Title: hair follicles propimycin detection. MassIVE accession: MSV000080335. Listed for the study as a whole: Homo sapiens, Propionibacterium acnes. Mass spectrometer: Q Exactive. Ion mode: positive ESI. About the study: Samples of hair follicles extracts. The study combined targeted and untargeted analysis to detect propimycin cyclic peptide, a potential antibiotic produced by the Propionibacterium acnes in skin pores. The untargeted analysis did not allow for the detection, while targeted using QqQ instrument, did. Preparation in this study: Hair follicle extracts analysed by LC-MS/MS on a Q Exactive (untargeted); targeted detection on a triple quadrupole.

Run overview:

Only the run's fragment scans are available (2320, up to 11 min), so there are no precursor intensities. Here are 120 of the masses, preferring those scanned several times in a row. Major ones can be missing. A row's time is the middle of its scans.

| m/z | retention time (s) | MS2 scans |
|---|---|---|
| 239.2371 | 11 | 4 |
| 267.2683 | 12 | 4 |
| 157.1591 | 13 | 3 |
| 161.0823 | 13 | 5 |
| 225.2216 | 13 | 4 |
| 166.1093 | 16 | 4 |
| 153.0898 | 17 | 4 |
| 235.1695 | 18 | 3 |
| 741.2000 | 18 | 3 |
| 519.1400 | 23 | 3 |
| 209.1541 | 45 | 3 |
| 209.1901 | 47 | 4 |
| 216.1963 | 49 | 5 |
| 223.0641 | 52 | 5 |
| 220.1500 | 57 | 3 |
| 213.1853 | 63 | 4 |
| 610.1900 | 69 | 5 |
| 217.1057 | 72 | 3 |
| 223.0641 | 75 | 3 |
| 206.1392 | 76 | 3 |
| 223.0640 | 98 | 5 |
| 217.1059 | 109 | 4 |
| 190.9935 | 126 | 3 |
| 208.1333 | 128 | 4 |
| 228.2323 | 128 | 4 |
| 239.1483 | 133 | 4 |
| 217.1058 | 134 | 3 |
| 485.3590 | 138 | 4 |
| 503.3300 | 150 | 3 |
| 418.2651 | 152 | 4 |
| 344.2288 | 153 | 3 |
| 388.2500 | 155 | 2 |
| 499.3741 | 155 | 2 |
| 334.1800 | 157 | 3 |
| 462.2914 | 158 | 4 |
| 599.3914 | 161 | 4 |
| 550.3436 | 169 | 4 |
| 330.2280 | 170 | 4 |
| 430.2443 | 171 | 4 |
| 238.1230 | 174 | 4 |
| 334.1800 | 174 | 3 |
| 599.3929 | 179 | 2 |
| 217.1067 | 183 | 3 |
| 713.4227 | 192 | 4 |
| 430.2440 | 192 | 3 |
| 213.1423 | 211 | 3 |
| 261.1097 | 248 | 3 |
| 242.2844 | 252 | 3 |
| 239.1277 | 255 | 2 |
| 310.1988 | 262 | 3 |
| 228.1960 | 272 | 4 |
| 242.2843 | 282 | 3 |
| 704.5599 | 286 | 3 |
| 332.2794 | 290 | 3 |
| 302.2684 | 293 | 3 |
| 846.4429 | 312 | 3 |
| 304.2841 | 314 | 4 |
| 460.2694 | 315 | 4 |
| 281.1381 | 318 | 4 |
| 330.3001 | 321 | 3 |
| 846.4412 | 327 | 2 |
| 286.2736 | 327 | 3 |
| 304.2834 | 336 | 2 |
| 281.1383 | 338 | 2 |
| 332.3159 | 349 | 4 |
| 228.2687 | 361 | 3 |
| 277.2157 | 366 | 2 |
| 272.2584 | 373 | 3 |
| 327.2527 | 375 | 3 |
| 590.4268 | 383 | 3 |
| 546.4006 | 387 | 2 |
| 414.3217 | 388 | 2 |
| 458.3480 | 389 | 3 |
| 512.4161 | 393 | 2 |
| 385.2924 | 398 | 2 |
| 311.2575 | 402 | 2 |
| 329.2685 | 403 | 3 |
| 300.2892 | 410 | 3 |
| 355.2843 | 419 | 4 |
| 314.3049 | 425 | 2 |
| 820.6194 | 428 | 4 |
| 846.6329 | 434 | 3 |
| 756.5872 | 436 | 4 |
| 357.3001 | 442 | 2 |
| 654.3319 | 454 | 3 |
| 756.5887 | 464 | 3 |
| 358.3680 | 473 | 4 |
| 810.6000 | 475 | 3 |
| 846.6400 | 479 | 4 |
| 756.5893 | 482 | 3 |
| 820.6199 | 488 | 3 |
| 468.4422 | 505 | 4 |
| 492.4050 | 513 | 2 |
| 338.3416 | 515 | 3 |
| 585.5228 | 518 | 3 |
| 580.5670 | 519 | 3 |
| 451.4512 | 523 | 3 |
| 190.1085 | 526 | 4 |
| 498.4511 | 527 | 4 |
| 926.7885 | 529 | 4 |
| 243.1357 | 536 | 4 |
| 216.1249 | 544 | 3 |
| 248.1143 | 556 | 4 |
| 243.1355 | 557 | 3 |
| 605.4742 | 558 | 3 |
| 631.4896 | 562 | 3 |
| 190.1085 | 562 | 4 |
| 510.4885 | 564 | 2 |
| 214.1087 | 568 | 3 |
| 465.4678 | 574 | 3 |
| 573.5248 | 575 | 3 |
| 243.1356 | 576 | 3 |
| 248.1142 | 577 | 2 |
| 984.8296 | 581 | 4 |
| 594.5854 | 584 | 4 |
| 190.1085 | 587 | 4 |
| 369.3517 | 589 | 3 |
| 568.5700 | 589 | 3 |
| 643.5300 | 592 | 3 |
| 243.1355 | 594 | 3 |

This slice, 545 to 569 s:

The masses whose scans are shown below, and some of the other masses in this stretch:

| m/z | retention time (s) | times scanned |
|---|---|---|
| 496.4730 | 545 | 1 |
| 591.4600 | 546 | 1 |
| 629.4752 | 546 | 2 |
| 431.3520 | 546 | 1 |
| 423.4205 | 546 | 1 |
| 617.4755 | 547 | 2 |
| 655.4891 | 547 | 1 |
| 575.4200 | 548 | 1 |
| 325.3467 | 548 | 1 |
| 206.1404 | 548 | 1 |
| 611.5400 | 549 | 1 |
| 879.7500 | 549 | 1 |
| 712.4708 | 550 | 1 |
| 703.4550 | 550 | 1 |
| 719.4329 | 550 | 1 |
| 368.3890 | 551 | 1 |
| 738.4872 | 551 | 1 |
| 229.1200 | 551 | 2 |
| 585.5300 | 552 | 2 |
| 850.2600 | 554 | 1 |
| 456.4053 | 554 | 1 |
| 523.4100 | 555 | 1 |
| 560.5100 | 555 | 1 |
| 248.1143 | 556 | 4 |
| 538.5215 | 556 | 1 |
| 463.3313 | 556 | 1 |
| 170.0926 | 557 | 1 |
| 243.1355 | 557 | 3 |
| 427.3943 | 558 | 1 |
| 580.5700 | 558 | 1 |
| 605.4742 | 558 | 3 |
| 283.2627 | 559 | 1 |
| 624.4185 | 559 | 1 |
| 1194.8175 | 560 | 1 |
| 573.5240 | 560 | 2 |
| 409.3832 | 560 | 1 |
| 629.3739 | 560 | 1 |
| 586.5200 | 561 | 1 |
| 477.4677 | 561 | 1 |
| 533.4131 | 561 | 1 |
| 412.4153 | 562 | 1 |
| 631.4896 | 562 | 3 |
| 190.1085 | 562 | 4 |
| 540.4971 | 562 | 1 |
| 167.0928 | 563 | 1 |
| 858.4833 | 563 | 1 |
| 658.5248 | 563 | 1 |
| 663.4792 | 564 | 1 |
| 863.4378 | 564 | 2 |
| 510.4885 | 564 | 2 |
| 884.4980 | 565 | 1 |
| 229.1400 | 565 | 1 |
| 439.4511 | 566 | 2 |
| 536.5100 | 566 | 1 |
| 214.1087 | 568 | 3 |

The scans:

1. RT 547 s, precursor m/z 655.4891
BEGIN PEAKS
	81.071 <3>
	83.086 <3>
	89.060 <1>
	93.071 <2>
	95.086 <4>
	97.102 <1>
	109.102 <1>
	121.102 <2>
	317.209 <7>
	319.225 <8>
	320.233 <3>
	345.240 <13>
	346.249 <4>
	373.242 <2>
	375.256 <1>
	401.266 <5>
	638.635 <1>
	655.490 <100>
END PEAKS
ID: Low-mass fragments fit 121.102 C9H13+, 109.102 C8H13+, 97.102 C7H13+, 95.086 C7H11+, 93.071 C7H9+, 89.060 C4H9O2+, 83.086 C6H11+, 81.071 C6H9+.

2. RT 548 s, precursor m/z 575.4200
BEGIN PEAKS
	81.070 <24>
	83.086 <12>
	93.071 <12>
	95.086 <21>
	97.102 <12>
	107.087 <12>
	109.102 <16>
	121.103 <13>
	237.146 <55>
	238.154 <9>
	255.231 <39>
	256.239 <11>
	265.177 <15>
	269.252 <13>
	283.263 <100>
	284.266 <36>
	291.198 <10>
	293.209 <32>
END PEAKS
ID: Low-mass fragments fit 107.087 C8H11+, 95.086 C7H11+, 93.071 C7H9+, 83.086 C6H11+, 81.070 C6H9+.

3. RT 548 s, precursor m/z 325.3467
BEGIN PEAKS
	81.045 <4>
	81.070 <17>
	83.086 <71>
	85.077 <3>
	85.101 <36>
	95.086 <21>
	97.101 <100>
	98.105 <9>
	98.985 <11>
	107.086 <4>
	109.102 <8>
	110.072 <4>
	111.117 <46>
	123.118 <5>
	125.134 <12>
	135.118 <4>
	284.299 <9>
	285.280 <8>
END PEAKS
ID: A weak lead: FOH 22:1, C22H44O, [M+H]+. (p = 0.53).
Fragment ions:
- 111.117 C8H15+
- 109.102 C8H13+
- 97.101 C7H13+
- 95.086 C7H11+
- 85.101 C6H13+
- 83.086 C6H11+
- 81.070 C6H9+

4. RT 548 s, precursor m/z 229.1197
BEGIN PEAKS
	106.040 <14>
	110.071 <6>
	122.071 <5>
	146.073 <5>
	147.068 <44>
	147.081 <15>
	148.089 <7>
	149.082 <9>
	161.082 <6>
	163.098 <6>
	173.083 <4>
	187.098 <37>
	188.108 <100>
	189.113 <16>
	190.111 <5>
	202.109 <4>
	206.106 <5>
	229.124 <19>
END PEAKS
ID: Best ion formula, uncertain: C11H13N6+. Much of the strong signal is not assigned to this ion.

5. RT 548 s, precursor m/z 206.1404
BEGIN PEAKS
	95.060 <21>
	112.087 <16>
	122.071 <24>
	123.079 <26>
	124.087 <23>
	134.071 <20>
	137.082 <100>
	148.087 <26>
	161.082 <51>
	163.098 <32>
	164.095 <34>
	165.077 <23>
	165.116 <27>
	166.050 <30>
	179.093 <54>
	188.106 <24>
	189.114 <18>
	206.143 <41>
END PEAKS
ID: Best ion formula, uncertain: C10H16N5+. (p = 0.68).
Fragment ions:
- 189.114 C10H13N4+ loss of NH3
- 188.106 C10H12N4+•
- 163.098 C8H11N4+ loss of C2H5N
- 161.082 C8H9N4+ loss of C2H7N
- 148.087 C8H10N3+ loss of C2H6N2
- 137.082 C6H9N4+ loss of C4H7N
- 134.071 C7H8N3+ loss of C3H8N2
- 124.087 C6H10N3+ loss of C4H6N2
- 123.079 C6H9N3+•
- 122.071 C6H8N3+ loss of C4H8N2
- 112.087 C5H10N3+ loss of C5H6N2
- 95.060 C5H7N2+ loss of C5H9N3

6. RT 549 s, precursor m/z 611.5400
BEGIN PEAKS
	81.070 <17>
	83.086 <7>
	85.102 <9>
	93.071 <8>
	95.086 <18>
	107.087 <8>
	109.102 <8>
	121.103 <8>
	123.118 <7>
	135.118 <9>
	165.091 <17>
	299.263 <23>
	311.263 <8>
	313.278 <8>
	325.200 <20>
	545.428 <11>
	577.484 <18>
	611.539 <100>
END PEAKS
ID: Low-mass fragments fit 95.086 C7H11+, 85.102 C6H13+, 83.086 C6H11+, 81.070 C6H9+.

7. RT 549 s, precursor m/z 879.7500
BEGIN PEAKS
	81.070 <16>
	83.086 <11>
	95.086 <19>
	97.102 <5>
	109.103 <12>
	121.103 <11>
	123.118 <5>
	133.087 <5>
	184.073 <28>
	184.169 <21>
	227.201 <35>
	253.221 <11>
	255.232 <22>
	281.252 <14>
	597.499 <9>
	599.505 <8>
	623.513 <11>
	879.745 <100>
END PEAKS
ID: Low-mass fragments fit 123.118 C9H15+, 97.102 C7H13+, 95.086 C7H11+, 83.086 C6H11+, 81.070 C6H9+.

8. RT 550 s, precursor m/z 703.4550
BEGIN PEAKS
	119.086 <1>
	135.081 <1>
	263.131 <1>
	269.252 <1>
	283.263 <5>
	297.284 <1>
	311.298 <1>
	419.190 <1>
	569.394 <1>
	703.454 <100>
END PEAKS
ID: Ion C42H64NaO7+, likely [M+Na]+ of C42H64O7; structure open. A better scan would help confirm this. (p = 0.78).
Fragment ions:
- 703.454 C42H64NaO7+ precursor
- 569.394 C37H54NaO3+ loss of C5H10O4
- 283.263 C18H35O2+
- 135.081 C9H11O+
- 119.086 C9H11+
Candidates for C42H64O7 [M+Na]+, with the chance of each:
- CCCCCCCCCCCCCCCCCC(=O)OCC(O)C1OC(c2ccc(C)c(C)c2)OC2COC(c3ccc(C)c(C)c3)OC21: 0.35
- something else: 0.65

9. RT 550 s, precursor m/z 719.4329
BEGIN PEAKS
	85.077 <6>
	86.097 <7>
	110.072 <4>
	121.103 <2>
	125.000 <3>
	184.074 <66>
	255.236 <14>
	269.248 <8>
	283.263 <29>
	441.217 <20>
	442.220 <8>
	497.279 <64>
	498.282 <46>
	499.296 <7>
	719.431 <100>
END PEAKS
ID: Elutes with scan 8, and the two masses fit one molecule, C42H64O7, as [M+Na]+ there and [M+K]+ here. From this scan alone: Low-mass fragments fit 86.097 C5H12N+, 85.077 C4H9N2+.

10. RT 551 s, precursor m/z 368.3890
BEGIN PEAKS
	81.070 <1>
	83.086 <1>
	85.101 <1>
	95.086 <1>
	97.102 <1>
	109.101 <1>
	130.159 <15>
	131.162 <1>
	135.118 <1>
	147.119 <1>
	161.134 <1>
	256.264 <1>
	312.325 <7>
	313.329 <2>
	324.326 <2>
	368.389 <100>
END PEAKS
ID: Ion C24H50NO+, likely [M+H]+ of C24H49NO; structure open. (p = 0.95). Class: Fatty Acyls.
Fragment ions:
- 368.389 C24H50NO+ precursor
- 324.326 C21H42NO+ loss of C3H8
- 312.325 C20H42NO+ loss of C4H8
- 256.264 C16H34NO+ loss of C8H16
- 130.159 C8H20N+
- 109.101 C8H13+
- 97.102 C7H13+
- 95.086 C7H11+
- 85.101 C6H13+
- 81.070 C6H9+
Candidates for C24H49NO [M+H]+, with the chance of each:
- N,N-dibutylhexadecanamide, CCCCCCCCCCCCCCCC(=O)N(CCCC)CCCC: 0.29
- CCCCCCCCCCCCCCCC(=O)N(CC(C)C)CC(C)C (in silico): 0.10
- something else: 0.61

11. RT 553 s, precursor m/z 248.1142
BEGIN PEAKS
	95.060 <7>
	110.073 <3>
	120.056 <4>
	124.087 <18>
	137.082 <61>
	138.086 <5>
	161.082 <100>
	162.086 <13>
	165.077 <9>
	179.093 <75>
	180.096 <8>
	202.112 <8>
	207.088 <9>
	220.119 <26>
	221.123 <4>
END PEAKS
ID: Best ion formula, uncertain: C11H14N5O2+. (p = 0.61).
Fragment ions:
- 220.119 C10H14N5O+ loss of CO
- 207.088 C9H11N4O2+ loss of C2H3N
- 179.093 C8H11N4O+ loss of C3H3NO
- 165.077 C7H9N4O+ loss of C4H5NO
- 161.082 C8H9N4+ loss of C3H5NO2
- 137.082 C6H9N4+ loss of C5H5NO2
- 124.087 C6H10N3+ loss of C5H4N2O2
- 120.056 C6H6N3+ loss of C5H8N2O2
- 95.060 C5H7N2+ loss of C6H7N3O2

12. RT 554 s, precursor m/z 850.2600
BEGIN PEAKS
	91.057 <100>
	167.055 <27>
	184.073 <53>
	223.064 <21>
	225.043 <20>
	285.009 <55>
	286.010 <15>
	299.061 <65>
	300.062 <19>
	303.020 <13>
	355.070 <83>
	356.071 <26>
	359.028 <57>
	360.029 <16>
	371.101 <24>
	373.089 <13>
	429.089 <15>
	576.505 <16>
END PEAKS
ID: Reads as siloxane background ion. (p = 0.95)

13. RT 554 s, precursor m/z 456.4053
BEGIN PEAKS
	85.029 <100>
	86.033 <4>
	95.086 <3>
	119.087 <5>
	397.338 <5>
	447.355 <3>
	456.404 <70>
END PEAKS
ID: Ion formula C27H54NO4+; adduct and structure open. (p = 1.00). Class: Fatty Acyls.
Fragment ions:
- 456.404 C27H54NO4+ precursor
- 85.029 C4H5O2+

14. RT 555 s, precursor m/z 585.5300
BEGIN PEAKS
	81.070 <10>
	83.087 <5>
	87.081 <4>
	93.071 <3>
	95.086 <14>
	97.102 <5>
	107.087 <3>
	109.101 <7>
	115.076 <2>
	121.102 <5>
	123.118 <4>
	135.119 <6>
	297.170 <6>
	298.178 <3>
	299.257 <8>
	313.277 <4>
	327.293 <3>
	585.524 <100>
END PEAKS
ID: Low-mass fragments fit 115.076 C6H11O2+, 109.101 C8H13+, 97.102 C7H13+, 95.086 C7H11+, 93.071 C7H9+, 87.081 C5H11O+, 83.087 C6H11+, 81.070 C6H9+.

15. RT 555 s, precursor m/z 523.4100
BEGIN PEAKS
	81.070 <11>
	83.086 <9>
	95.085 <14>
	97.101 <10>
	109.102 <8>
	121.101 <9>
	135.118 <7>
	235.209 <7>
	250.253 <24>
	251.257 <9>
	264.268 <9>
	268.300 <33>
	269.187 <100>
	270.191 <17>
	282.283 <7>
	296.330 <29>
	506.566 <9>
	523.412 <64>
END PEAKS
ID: Low-mass fragments fit 121.101 C9H13+, 97.101 C7H13+, 95.085 C7H11+, 83.086 C6H11+, 81.070 C6H9+. Formula candidates: C30H55N2O5+ 0.40.

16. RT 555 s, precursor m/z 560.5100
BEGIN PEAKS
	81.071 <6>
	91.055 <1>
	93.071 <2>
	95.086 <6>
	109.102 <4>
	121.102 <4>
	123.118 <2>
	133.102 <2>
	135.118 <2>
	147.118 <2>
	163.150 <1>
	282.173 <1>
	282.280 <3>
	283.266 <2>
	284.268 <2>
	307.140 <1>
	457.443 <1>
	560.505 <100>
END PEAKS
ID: Low-mass fragments fit 123.118 C9H15+, 109.102 C8H13+, 95.086 C7H11+, 93.071 C7H9+, 91.055 C7H7+, 81.071 C6H9+. Often a marker: 91.055 (benzyl or tropylium); isomers are possible.

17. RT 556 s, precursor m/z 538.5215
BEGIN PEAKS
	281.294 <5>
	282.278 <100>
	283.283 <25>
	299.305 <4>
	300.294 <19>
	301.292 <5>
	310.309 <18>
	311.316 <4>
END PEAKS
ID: Formula candidates: C34H68NO3+ 0.60. The first would be C34H67NO3 as [M+H]+. Under C34H68NO3+: peaks explained: 310.309 C20H40NO+, 282.278 C18H36NO+.

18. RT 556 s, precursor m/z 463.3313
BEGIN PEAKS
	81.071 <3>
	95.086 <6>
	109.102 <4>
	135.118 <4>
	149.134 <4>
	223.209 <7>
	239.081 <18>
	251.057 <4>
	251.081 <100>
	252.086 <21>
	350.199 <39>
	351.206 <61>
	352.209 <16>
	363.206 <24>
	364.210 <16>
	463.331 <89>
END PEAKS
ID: Tentatively 1,4-bis(octylamino)anthracene-9,10-dione, CCCCCCCCNc1ccc(NCCCCCCCC)c2c1C(=O)c1ccccc1C2=O or a related isomer (C30H42N2O2, [M+H]+). (p = 0.52). Class: Anthracenes.
Fragment ions:
- 463.331 C30H43N2O2+ precursor
- 363.206 C23H27N2O2+ loss of C7H16
- 351.206 C22H27N2O2+ loss of C8H16
- 350.199 C22H26N2O2+•
- 251.081 C15H11N2O2+
- 239.081 C14H11N2O2+
- 95.086 C7H11+
Candidates for C30H42N2O2 [M+H]+, with the chance of each:
- 1,4-bis(octylamino)anthracene-9,10-dione, CCCCCCCCNc1ccc(NCCCCCCCC)c2c1C(=O)c1ccccc1C2=O: 0.26
- 1,4-bis(2-ethylhexylamino)anthracene-9,10-dione, CCCCC(CC)CNc1ccc(NCC(CC)CCCC)c2c1C(=O)c1ccccc1C2=O: 0.26
- something else: 0.48

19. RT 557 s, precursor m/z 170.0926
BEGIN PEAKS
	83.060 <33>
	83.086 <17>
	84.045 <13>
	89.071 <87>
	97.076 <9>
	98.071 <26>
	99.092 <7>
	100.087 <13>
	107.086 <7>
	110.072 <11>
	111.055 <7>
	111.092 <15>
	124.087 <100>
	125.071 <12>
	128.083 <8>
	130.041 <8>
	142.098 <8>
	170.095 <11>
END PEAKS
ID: Ion C7H12N3O2+, likely [M+H]+ of C7H11N3O2; structure open. (p = 0.78).
Fragment ions:
- 142.098 C6H12N3O+ loss of CO
- 125.071 C6H9N2O+ loss of CH3NO
- 124.087 C6H10N3+ loss of CH2O2
- 111.092 C6H11N2+ loss of CHNO2
- 111.055 C5H7N2O+ loss of C2H5NO
- 110.072 C5H8N3+ loss of C2H4O2
- 100.087 C4H10N3+ loss of C3H2O2
- 99.092 C5H11N2+ loss of C2HNO2
- 98.071 C4H8N3+ loss of C3H4O2
- 97.076 C5H9N2+ loss of C2H3NO2
- 89.071 C3H9N2O+ loss of C4H3NO
- 84.045 C4H6NO+ loss of C3H6N2O
- 83.086 C6H11+ loss of CHN3O2
- 83.060 C4H7N2+ loss of C3H5NO2

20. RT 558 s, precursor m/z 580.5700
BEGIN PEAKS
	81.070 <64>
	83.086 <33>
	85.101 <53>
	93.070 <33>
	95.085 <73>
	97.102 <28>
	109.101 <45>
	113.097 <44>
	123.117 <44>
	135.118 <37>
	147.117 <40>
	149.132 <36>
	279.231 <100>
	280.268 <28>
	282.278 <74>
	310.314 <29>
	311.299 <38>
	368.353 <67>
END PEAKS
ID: Low-mass fragments fit 149.132 C11H17+, 147.117 C11H15+, 123.117 C9H15+, 109.101 C8H13+, 97.102 C7H13+, 95.085 C7H11+, 93.070 C7H9+, 85.101 C6H13+, 83.086 C6H11+, 81.070 C6H9+. Formula candidates: C37H74NO3+ 0.44.

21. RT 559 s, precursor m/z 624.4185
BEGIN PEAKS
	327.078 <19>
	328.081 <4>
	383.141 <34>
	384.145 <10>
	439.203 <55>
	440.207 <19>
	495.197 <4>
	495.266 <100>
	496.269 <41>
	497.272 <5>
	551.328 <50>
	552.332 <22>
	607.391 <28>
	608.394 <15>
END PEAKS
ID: Best ion formula, uncertain: C38H59NO4P+. (p = 0.64).
Fragment ions:
- 607.391 C38H56O4P+ loss of NH3
- 551.328 C34H48O4P+ loss of C4H11N
- 495.266 C30H40O4P+ loss of C8H19N
- 439.203 C26H32O4P+ loss of C12H27N
- 383.141 C22H24O4P+
- 327.078 C18H16O4P+
Candidates for C38H55O4P [M+NH4]+, with the chance of each:
- CC(C)(C)c1ccc(OP(=O)(Oc2ccc(C(C)(C)C)cc2C(C)(C)C)Oc2ccc(C(C)(C)C)cc2C(C)(C)C)cc1 (in silico): 0.17
- something else: 0.83

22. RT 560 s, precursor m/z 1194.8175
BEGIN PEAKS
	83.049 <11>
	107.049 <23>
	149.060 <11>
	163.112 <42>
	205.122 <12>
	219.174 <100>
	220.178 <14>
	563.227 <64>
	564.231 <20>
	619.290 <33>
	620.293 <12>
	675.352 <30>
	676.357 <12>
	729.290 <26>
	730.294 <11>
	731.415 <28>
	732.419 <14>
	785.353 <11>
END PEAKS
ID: Likely Antioxidant 1010, CC(C)(C)c1cc(CCC(=O)OCC(COC(=O)CCc2cc(C(C)(C)C)c(O)c(C(C)(C)C)c2)(COC(=O)CCc2cc(C(C)(C)C)c(O)c(C(C)(C)C)c2)COC(=O)CCc2cc(C(C)(C)C)c(O)c(C(C)(C)C)c2)cc(C(C)(C)C)c1O (C73H108O12, [M+NH4]+). (p = 0.83).
Fragment ions:
- 785.353 C45H53O12+
- 731.415 C44H59O9+
- 729.290 C41H45O12+
- 675.352 C40H51O9+
- 219.174 C15H23O+
- 205.122 C13H17O2+
- 163.112 C11H15O+
- 149.060 C9H9O2+
- 107.049 C7H7O+ hydroxybenzyl
- 83.049 C5H7O+
Candidates for C73H108O12 [M+NH4]+, with the chance of each:
- Antioxidant 1010, CC(C)(C)c1cc(CCC(=O)OCC(COC(=O)CCc2cc(C(C)(C)C)c(O)c(C(C)(C)C)c2)(COC(=O)CCc2cc(C(C)(C)C)c(O)c(C(C)(C)C)c2)COC(=O)CCc2cc(C(C)(C)C)c(O)c(C(C)(C)C)c2)cc(C(C)(C)C)c1O: 0.83
- something else: 0.17

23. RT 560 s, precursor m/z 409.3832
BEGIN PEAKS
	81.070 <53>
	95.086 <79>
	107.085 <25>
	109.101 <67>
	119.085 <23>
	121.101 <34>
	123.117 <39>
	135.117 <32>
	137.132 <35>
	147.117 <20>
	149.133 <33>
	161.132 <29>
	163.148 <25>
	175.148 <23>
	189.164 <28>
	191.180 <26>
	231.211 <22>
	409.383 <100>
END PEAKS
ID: Ion formula C30H49+; adduct and structure open. A better scan would help confirm this. (p = 0.98).
Fragment ions:
- 409.383 C30H49+ precursor
- 231.211 C17H27+ loss of C13H22
- 191.180 C14H23+
- 189.164 C14H21+
- 175.148 C13H19+
- 163.148 C12H19+
- 161.132 C12H17+
- 149.133 C11H17+
- 147.117 C11H15+
- 137.132 C10H17+
- 135.117 C10H15+
- 123.117 C9H15+
- 121.101 C9H13+
- 119.085 C9H11+
- 109.101 C8H13+
- 107.085 C8H11+
- 95.086 C7H11+
- 81.070 C6H9+

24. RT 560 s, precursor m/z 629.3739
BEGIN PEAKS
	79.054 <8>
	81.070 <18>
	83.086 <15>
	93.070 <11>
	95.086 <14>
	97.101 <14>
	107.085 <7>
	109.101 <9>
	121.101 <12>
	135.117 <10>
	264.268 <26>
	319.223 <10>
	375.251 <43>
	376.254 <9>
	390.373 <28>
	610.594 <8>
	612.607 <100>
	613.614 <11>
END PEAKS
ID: Best ion formula, uncertain: C38H55NaO4P+. This ion alone may not settle the call.

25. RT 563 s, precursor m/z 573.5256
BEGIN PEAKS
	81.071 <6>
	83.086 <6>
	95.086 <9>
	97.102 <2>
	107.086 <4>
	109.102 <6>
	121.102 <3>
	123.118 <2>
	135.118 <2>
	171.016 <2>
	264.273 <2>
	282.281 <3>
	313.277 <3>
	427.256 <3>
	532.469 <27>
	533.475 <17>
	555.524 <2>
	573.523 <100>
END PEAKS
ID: Best ion formula, uncertain: C38H69O3+. This ion alone may not settle the call.

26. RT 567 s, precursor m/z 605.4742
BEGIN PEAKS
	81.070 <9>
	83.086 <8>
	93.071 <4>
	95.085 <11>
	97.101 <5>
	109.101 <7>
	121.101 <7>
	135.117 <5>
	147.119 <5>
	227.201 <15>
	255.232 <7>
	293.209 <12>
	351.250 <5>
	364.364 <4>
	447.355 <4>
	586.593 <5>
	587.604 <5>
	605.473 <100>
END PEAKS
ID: Low-mass fragments fit 135.117 C10H15+, 121.101 C9H13+, 109.101 C8H13+, 97.101 C7H13+, 95.085 C7H11+, 93.071 C7H9+, 83.086 C6H11+, 81.070 C6H9+.

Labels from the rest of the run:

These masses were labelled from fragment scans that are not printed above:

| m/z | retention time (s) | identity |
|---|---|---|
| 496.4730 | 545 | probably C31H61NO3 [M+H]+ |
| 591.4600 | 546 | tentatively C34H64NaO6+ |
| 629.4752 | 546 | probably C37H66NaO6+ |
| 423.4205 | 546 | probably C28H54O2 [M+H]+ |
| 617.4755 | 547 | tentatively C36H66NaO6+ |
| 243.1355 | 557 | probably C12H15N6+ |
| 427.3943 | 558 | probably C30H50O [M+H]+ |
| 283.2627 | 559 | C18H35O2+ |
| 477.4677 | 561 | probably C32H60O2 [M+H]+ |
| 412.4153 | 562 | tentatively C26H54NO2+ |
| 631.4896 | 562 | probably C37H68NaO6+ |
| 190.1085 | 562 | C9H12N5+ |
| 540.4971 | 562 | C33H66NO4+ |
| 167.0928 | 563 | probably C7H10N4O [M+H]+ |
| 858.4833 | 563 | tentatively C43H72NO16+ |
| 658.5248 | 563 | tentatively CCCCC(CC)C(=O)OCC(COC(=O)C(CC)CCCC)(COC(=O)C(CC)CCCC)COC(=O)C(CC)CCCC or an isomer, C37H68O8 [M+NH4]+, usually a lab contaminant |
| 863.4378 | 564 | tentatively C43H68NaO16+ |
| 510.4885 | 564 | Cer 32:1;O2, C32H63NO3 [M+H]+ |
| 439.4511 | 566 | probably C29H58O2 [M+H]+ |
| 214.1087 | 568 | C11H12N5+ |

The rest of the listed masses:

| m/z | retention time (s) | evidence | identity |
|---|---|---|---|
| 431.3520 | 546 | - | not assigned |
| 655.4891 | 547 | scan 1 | not assigned |
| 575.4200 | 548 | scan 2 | not assigned |
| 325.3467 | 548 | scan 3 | tentatively FOH 22:1, C22H44O [M+H]+ |
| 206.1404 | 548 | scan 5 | tentatively C10H16N5+ |
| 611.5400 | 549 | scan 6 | not assigned |
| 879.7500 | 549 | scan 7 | not assigned |
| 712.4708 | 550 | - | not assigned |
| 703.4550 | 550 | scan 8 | probably C42H64O7 [M+Na]+ |
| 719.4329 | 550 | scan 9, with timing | probably [M+K]+ of the molecule that gives 703.4550 (C42H64O7) |
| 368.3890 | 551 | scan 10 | probably C24H49NO [M+H]+ |
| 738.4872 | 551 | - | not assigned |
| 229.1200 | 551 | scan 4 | tentatively C11H13N6+ (the spectrum may be mixed) |
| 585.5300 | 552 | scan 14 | not assigned |
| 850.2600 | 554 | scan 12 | probably a siloxane background ion |
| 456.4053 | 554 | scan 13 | C27H54NO4+ |
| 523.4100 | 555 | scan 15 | not assigned |
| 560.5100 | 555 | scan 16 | not assigned |
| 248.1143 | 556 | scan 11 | tentatively C11H14N5O2+ |
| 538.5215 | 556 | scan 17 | not assigned |
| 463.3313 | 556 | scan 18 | tentatively 1,4-bis(octylamino)anthracene-9,10-dione or an isomer, C30H42N2O2 [M+H]+, usually a lab contaminant |
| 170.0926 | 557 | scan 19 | probably C7H11N3O2 [M+H]+ |
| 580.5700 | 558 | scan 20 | not assigned |
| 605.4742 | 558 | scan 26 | not assigned |
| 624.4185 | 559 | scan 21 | tentatively C38H59NO4P+ |
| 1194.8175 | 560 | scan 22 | likely Antioxidant 1010, C73H108O12 [M+NH4]+, usually a lab contaminant |
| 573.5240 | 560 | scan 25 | tentatively C38H69O3+ |
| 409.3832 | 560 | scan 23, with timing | probably [M+H-H2O]+ of the molecule that gives 427.3943 (C30H50O) |
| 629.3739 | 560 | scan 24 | tentatively C38H55NaO4P+ |
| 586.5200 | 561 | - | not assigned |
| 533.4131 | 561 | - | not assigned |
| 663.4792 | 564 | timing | probably [M+Na]+ of the molecule that gives 658.5248 (C37H68O8), usually a lab contaminant |
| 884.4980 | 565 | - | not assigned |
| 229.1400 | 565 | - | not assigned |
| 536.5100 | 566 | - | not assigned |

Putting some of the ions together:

- At 550 s, 2 masses probably come from one molecule, C42H64O7: 703.4550 [M+Na]+ and 719.4329 [M+K]+.
- At 558 s, 2 masses probably come from one molecule, C30H50O: 427.3943 [M+H]+ and 409.3832 [M+H-H2O]+.
- At 563 s, 2 masses probably come from one molecule, tentatively CCCCC(CC)C(=O)OCC(COC(=O)C(CC)CCCC)(COC(=O)C(CC)CCCC)COC(=O)C(CC)CCCC or an isomer (C37H68O8), usually a lab contaminant: 658.5248 [M+NH4]+ and 663.4792 [M+Na]+.